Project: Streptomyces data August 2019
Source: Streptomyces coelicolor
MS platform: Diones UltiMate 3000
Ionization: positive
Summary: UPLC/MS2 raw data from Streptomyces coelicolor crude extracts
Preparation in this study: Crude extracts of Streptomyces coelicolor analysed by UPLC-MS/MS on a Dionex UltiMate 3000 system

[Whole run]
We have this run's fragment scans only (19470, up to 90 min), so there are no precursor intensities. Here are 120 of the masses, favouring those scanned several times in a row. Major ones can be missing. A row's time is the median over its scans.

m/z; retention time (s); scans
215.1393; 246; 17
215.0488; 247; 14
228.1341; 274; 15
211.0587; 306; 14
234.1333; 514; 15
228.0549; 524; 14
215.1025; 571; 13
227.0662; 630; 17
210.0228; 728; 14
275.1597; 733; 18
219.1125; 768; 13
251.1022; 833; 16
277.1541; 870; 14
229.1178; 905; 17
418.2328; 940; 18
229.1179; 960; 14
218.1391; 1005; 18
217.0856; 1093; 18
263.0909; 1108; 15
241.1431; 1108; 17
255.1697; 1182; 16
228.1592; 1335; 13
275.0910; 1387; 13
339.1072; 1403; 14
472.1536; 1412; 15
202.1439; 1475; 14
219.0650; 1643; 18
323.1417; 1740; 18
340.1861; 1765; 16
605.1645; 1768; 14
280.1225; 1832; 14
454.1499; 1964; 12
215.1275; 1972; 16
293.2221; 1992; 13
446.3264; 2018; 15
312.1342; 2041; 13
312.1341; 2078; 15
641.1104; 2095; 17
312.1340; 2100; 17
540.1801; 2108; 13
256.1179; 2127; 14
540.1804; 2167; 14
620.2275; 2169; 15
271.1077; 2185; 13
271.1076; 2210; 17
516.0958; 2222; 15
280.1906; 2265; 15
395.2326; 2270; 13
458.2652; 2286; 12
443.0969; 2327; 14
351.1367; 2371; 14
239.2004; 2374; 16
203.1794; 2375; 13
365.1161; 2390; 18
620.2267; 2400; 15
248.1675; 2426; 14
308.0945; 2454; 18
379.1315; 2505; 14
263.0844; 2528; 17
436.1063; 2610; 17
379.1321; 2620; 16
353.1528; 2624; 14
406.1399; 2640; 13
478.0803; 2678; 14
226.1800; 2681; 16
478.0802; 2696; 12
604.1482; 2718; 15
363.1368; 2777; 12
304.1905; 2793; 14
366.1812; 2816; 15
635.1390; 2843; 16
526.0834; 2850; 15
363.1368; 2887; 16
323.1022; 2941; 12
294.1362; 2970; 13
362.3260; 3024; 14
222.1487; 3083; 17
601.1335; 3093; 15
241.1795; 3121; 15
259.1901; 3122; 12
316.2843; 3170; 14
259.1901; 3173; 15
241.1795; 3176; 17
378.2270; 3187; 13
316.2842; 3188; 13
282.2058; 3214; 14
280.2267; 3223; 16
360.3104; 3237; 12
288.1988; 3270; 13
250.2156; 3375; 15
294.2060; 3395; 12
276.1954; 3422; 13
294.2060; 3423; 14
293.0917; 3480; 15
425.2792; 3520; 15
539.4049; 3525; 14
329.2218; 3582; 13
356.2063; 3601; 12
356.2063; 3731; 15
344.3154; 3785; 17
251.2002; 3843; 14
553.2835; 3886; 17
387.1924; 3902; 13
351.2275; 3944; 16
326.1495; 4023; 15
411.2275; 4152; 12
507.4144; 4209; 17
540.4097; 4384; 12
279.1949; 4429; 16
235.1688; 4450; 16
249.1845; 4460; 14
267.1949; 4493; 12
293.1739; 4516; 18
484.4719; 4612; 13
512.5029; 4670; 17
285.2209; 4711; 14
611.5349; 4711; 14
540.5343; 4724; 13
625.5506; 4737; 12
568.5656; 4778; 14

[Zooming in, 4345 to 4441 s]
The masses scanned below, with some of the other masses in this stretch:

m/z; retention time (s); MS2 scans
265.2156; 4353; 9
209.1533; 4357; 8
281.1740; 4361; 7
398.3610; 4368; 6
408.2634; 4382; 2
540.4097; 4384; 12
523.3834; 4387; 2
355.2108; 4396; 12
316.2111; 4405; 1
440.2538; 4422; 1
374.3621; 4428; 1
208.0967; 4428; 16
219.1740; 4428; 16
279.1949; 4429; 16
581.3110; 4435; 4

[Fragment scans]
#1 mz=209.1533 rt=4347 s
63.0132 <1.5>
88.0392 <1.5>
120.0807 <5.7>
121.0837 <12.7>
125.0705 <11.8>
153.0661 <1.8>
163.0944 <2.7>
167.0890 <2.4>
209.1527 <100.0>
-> Not annotated.

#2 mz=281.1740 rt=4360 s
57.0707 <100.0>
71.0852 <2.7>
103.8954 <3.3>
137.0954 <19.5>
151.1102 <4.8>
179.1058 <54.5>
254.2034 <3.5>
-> C16H25O4+; most likely C16H24O4 as [M+H]+. No structure assigned.
Possible structures for C16H24O4 [M+H]+ (probability): CCC(C)C(=O)OC12CC3CC(C)(CC(C1)C(=O)O3)C2 (10%) | none of these (90%)
Peak assignments: 57.0707 C4H9+ | 137.0954 C9H13O+ (C7H12O3 lost) | 151.1102 C10H15O+ (C6H10O3 lost) | 179.1058 C11H15O2+ (C5H10O2 lost)

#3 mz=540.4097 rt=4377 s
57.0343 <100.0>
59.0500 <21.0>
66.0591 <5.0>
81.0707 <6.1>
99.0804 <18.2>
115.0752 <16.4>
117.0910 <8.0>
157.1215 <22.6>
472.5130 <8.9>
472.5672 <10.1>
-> C27H58NO9+; most likely C27H54O9 as [M+NH4]+. No structure assigned. Class: Organooxygen compounds.
Possible structures for C27H54O9 [M+NH4]+ (probability): C=CCOCC(C)OCC(C)OCC(C)OCC(C)OCC(C)OCC(C)OCC(C)OCC(C)O (in silico) (19%) | C=CCOC(C)COC(C)COC(C)COC(C)COC(C)COC(C)COC(C)COC(C)CO (in silico) (3%) | none of these (78%)
Peak assignments: 57.0343 C3H5O+ | 59.0500 C3H7O+ | 81.0707 C6H9+ | 99.0804 C6H11O+ | 115.0752 C6H11O2+ | 117.0910 C6H13O2+ | 157.1215 C9H17O2+

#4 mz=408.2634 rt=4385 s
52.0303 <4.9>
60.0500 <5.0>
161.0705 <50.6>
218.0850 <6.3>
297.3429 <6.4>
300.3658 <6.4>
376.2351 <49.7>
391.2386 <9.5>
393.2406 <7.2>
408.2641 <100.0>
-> C25H34N3O2+; most likely C25H33N3O2 as [M+H]+. No structure assigned. This scan alone may not settle the call.
Possible structures for C25H33N3O2 [M+H]+ (probability): Premarineosin A, COC1=CC(c2ccc[nH]2)=NC12OC(C)CC1CCCCCCCc3ccc([nH]3)C12 (27%) | COC1=CC(c2ccc[nH]2)=NC1=Cc1ccc(CCCCCCCCCC(C)=O)[nH]1 (5%) | none of these (68%)
Peak assignments: 161.0705 C9H9N2O+ | 376.2351 C24H30N3O+ (CH4O lost) | 391.2386 C25H31N2O2+ (NH3 lost) | 393.2406 C24H31N3O2+• | 408.2641 C25H34N3O2+ precursor

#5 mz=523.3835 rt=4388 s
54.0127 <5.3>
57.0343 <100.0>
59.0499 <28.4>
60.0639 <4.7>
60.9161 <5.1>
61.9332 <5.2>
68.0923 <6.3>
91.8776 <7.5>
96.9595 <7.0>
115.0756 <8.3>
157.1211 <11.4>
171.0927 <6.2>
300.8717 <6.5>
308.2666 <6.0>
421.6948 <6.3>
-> Comes out with scan 3, and together they fit one molecule, C27H54O9, as [M+NH4]+ there and [M+H]+ here. That would make the ion C27H55O9+.
Possible structures (probability): PPG (9), CC(O)COC(C)COC(C)COC(C)COC(C)COC(C)COC(C)COC(C)COC(C)CO as [M+H-H2O]+ (13%) | C=CCOCC(C)OCC(C)OCC(C)OCC(C)OCC(C)OCC(C)OCC(C)OCC(C)O as [M+H]+ (in silico) (11%) | C=CCOC(C)COC(C)COC(C)COC(C)COC(C)COC(C)COC(C)COC(C)CO as [M+H]+ (in silico) (3%) | none of these (73%)
Peak assignments: 57.0343 C3H5O+ | 59.0499 C3H7O+ | 115.0756 C6H11O2+ | 157.1211 C9H17O2+

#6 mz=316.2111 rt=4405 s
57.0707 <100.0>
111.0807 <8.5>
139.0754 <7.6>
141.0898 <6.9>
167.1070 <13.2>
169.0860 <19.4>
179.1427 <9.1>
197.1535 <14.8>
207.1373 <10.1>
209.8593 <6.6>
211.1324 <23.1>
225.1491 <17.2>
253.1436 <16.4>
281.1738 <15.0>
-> C16H30NO5+; most likely C16H26O5 as [M+NH4]+. No structure assigned.
Peak assignments: 57.0707 C4H9+ | 111.0807 C7H11O+ | 139.0754 C8H11O2+ (C8H19NO3 lost) | 141.0898 C8H13O2+ (C8H17NO3 lost) | 167.1070 C10H15O2+ (C6H15NO3 lost) | 169.0860 C9H13O3+ (C7H17NO2 lost) | 179.1427 C12H19O+ (C4H11NO4 lost) | 197.1535 C12H21O2+ (C4H9NO3 lost) | 207.1373 C13H19O2+ | 211.1324 C12H19O3+ (C4H11NO2 lost) | 225.1491 C13H21O3+ (C3H9NO2 lost) | 253.1436 C14H21O4+ | 281.1738 C16H25O4+ (H2O + NH3 lost)

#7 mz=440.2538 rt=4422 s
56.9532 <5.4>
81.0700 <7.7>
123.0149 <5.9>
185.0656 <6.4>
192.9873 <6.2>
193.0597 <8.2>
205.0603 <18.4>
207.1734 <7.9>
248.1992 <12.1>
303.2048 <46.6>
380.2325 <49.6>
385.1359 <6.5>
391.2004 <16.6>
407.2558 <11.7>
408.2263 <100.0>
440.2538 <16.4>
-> Losses from the precursor: CH4O to 408.2263, C2H4O2 to 380.2325. By mass alone: 81.0700 C6H9+. Candidate ion formulas, none certain: C25H34N3O4+, score 0.47.

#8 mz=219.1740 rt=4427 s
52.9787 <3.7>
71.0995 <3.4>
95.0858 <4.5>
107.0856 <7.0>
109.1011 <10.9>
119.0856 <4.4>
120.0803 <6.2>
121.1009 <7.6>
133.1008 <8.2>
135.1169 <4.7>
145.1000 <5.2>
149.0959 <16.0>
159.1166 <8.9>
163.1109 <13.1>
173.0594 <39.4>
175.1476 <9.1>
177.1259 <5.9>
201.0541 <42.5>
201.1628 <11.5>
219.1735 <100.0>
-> Losses from the precursor: H2O to 201.1628, C3H6 to 177.1259, C4H8 to 163.1109. By mass alone: 159.1166 C12H15+, 135.1169 C10H15+, 133.1008 C10H13+, 121.1009 C9H13+, 119.0856 C9H11+, 109.1011 C8H13+, 107.0856 C8H11+, 95.0858 C7H11+.

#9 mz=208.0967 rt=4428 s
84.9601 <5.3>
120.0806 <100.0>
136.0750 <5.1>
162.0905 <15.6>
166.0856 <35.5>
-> Tentatively N-acetylphenylalanine, CC(=O)NC(Cc1ccccc1)C(=O)O (C11H13NO3, [M+H]+). Class: Carboxylic acids and derivatives.
Possible structures for C11H13NO3 [M+H]+ (probability): N-acetylphenylalanine, CC(=O)NC(Cc1ccccc1)C(=O)O (61%) | none of these (39%)
Peak assignments: 120.0806 C8H10N+ (C3H4O3 lost) | 136.0750 C8H10NO+ (C3H4O2 lost) | 162.0905 C10H12NO+ (CH2O2 lost) | 166.0856 C9H12NO2+ (C2H2O lost)

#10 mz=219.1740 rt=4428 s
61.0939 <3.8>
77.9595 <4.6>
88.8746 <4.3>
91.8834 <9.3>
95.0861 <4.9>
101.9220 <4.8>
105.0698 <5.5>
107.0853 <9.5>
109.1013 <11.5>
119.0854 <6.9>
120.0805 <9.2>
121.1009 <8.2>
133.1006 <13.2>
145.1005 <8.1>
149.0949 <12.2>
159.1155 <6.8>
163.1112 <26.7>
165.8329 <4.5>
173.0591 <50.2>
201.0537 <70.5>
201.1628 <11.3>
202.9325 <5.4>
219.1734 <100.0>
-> Losses from the precursor: H2O to 201.1628, C4H8 to 163.1112. By mass alone: 145.1005 C11H13+, 133.1006 C10H13+, 121.1009 C9H13+, 119.0854 C9H11+, 109.1013 C8H13+, 107.0853 C8H11+, 105.0698 C8H9+, 95.0861 C7H11+.

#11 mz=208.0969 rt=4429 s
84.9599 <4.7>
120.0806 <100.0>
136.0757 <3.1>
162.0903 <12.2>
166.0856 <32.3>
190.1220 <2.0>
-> Tentatively N-acetylphenylalanine, CC(=O)NC(Cc1ccccc1)C(=O)O (C11H13NO3, [M+H]+). Class: Carboxylic acids and derivatives.
Possible structures for C11H13NO3 [M+H]+ (probability): N-acetylphenylalanine, CC(=O)NC(Cc1ccccc1)C(=O)O (61%) | none of these (39%)
Peak assignments: 120.0806 C8H10N+ (C3H4O3 lost) | 162.0903 C10H12NO+ (CH2O2 lost) | 166.0856 C9H12NO2+ (C2H2O lost)

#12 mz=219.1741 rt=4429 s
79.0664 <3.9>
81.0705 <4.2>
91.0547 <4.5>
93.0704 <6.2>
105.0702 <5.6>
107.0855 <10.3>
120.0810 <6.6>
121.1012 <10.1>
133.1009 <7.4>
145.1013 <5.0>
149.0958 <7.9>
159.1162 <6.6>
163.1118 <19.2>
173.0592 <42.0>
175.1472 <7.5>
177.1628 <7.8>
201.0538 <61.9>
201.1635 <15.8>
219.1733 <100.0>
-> Losses from the precursor: H2O to 201.1635, C2H2O to 177.1628, C4H8 to 163.1118. By mass alone: 163.1118 C11H15O+, 159.1162 C12H15+, 145.1013 C11H13+, 133.1009 C10H13+, 121.1012 C9H13+, 107.0855 C8H11+, 105.0702 C8H9+, 93.0704 C7H9+, 91.0547 C7H7+, 81.0705 C6H9+.

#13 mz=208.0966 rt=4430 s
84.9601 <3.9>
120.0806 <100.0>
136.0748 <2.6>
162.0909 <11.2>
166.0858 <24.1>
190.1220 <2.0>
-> Tentatively N-acetylphenylalanine, CC(=O)NC(Cc1ccccc1)C(=O)O (C11H13NO3, [M+H]+). Class: Carboxylic acids and derivatives.
Possible structures for C11H13NO3 [M+H]+ (probability): N-acetylphenylalanine, CC(=O)NC(Cc1ccccc1)C(=O)O (61%) | none of these (39%)
Peak assignments: 120.0806 C8H10N+ (C3H4O3 lost) | 162.0909 C10H12NO+ (CH2O2 lost) | 166.0858 C9H12NO2+ (C2H2O lost)

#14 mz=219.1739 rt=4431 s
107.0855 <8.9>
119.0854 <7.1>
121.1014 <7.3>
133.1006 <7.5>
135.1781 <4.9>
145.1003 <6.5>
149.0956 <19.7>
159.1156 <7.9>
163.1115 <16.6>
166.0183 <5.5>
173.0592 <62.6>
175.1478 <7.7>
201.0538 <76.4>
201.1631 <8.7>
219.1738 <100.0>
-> C15H23O+; most likely C15H22O as [M+H]+. No structure assigned. Some main peaks are unassigned, so the spectrum may be mixed.

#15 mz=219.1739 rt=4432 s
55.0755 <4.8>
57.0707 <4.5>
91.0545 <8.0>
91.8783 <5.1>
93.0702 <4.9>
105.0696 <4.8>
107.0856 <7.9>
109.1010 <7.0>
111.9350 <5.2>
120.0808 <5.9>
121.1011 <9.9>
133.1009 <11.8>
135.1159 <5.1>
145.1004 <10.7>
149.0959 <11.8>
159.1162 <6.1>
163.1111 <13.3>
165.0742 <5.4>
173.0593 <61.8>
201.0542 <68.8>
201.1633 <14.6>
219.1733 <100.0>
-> C15H23O+; most likely C15H22O as [M+H]+. No structure assigned.

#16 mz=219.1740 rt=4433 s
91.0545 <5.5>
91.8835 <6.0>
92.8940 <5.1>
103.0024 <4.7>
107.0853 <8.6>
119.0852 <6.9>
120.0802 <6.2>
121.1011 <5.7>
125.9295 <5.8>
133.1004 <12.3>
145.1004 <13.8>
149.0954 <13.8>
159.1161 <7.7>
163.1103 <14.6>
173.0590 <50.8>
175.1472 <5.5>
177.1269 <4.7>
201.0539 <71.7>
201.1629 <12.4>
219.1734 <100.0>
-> C15H23O+; most likely C15H22O as [M+H]+. No structure assigned.

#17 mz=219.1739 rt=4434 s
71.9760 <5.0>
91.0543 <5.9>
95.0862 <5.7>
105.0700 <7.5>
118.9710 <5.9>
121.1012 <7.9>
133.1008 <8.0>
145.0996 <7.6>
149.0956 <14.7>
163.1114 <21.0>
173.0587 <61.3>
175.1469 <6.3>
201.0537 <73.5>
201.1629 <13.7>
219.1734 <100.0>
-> C15H23O+; most likely C15H22O as [M+H]+. No structure assigned.

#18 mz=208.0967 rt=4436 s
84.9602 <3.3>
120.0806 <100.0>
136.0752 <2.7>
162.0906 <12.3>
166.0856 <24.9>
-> Tentatively N-acetylphenylalanine, CC(=O)NC(Cc1ccccc1)C(=O)O (C11H13NO3, [M+H]+). Class: Carboxylic acids and derivatives.
Possible structures for C11H13NO3 [M+H]+ (probability): N-acetylphenylalanine, CC(=O)NC(Cc1ccccc1)C(=O)O (61%) | none of these (39%)
Peak assignments: 120.0806 C8H10N+ (C3H4O3 lost) | 162.0906 C10H12NO+ (CH2O2 lost) | 166.0856 C9H12NO2+ (C2H2O lost)

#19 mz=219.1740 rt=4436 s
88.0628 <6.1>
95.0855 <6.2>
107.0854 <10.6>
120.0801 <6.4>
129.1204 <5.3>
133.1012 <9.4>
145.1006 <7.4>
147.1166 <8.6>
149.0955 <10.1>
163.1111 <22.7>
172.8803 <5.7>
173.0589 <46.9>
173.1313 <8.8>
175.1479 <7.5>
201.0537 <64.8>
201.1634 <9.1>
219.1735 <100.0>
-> C15H23O+; most likely C15H22O as [M+H]+. No structure assigned.

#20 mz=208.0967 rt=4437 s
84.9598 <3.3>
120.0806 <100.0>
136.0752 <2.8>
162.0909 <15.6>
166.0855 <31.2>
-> Tentatively N-acetylphenylalanine, CC(=O)NC(Cc1ccccc1)C(=O)O (C11H13NO3, [M+H]+). Class: Carboxylic acids and derivatives.
Possible structures for C11H13NO3 [M+H]+ (probability): N-acetylphenylalanine, CC(=O)NC(Cc1ccccc1)C(=O)O (61%) | none of these (39%)
Peak assignments: 120.0806 C8H10N+ (C3H4O3 lost) | 162.0909 C10H12NO+ (CH2O2 lost) | 166.0855 C9H12NO2+ (C2H2O lost)

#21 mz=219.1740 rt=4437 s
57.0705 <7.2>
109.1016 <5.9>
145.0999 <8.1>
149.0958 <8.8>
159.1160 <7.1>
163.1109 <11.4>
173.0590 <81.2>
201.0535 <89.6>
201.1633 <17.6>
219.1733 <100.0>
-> C15H23O+; most likely C15H22O as [M+H]+. No structure assigned. Some main peaks are unassigned, so the spectrum may be mixed.

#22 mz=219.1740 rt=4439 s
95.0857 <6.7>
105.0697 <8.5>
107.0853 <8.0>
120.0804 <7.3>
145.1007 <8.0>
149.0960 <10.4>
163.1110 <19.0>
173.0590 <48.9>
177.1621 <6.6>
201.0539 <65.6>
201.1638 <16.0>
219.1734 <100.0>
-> Losses from the precursor: H2O to 201.1638, C4H8 to 163.1110. By mass alone: 145.1007 C11H13+, 107.0853 C8H11+, 105.0697 C8H9+, 95.0857 C7H11+.

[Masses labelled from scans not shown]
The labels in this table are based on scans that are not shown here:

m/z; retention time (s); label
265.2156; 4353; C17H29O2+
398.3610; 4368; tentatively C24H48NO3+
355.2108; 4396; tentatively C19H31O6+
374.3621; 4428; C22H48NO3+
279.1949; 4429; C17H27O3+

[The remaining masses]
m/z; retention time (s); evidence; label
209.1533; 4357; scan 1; unassigned
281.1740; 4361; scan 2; probably C16H24O4 [M+H]+
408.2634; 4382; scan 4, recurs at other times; probably C25H33N3O2 [M+H]+ (perhaps background, or a peak's tail)
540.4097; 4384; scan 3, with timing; probably [M+NH4]+ of the molecule that gives 523.3834 (C27H54O9)
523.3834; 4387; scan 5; probably C27H54O9 [M+H]+
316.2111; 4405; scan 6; probably C16H26O5 [M+NH4]+
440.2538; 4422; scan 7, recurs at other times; unassigned (perhaps background, or a peak's tail)
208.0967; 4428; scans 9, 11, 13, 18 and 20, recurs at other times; tentatively N-acetylphenylalanine, C11H13NO3 [M+H]+ (perhaps background, or a peak's tail)
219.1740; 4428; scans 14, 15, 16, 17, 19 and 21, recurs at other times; probably C15H22O [M+H]+ (the spectrum may be mixed) (perhaps background, or a peak's tail)
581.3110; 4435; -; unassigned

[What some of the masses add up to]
- At 4387 s, 2 masses probably come from one molecule, C27H54O9: 523.3834 [M+H]+ and 540.4097 [M+NH4]+.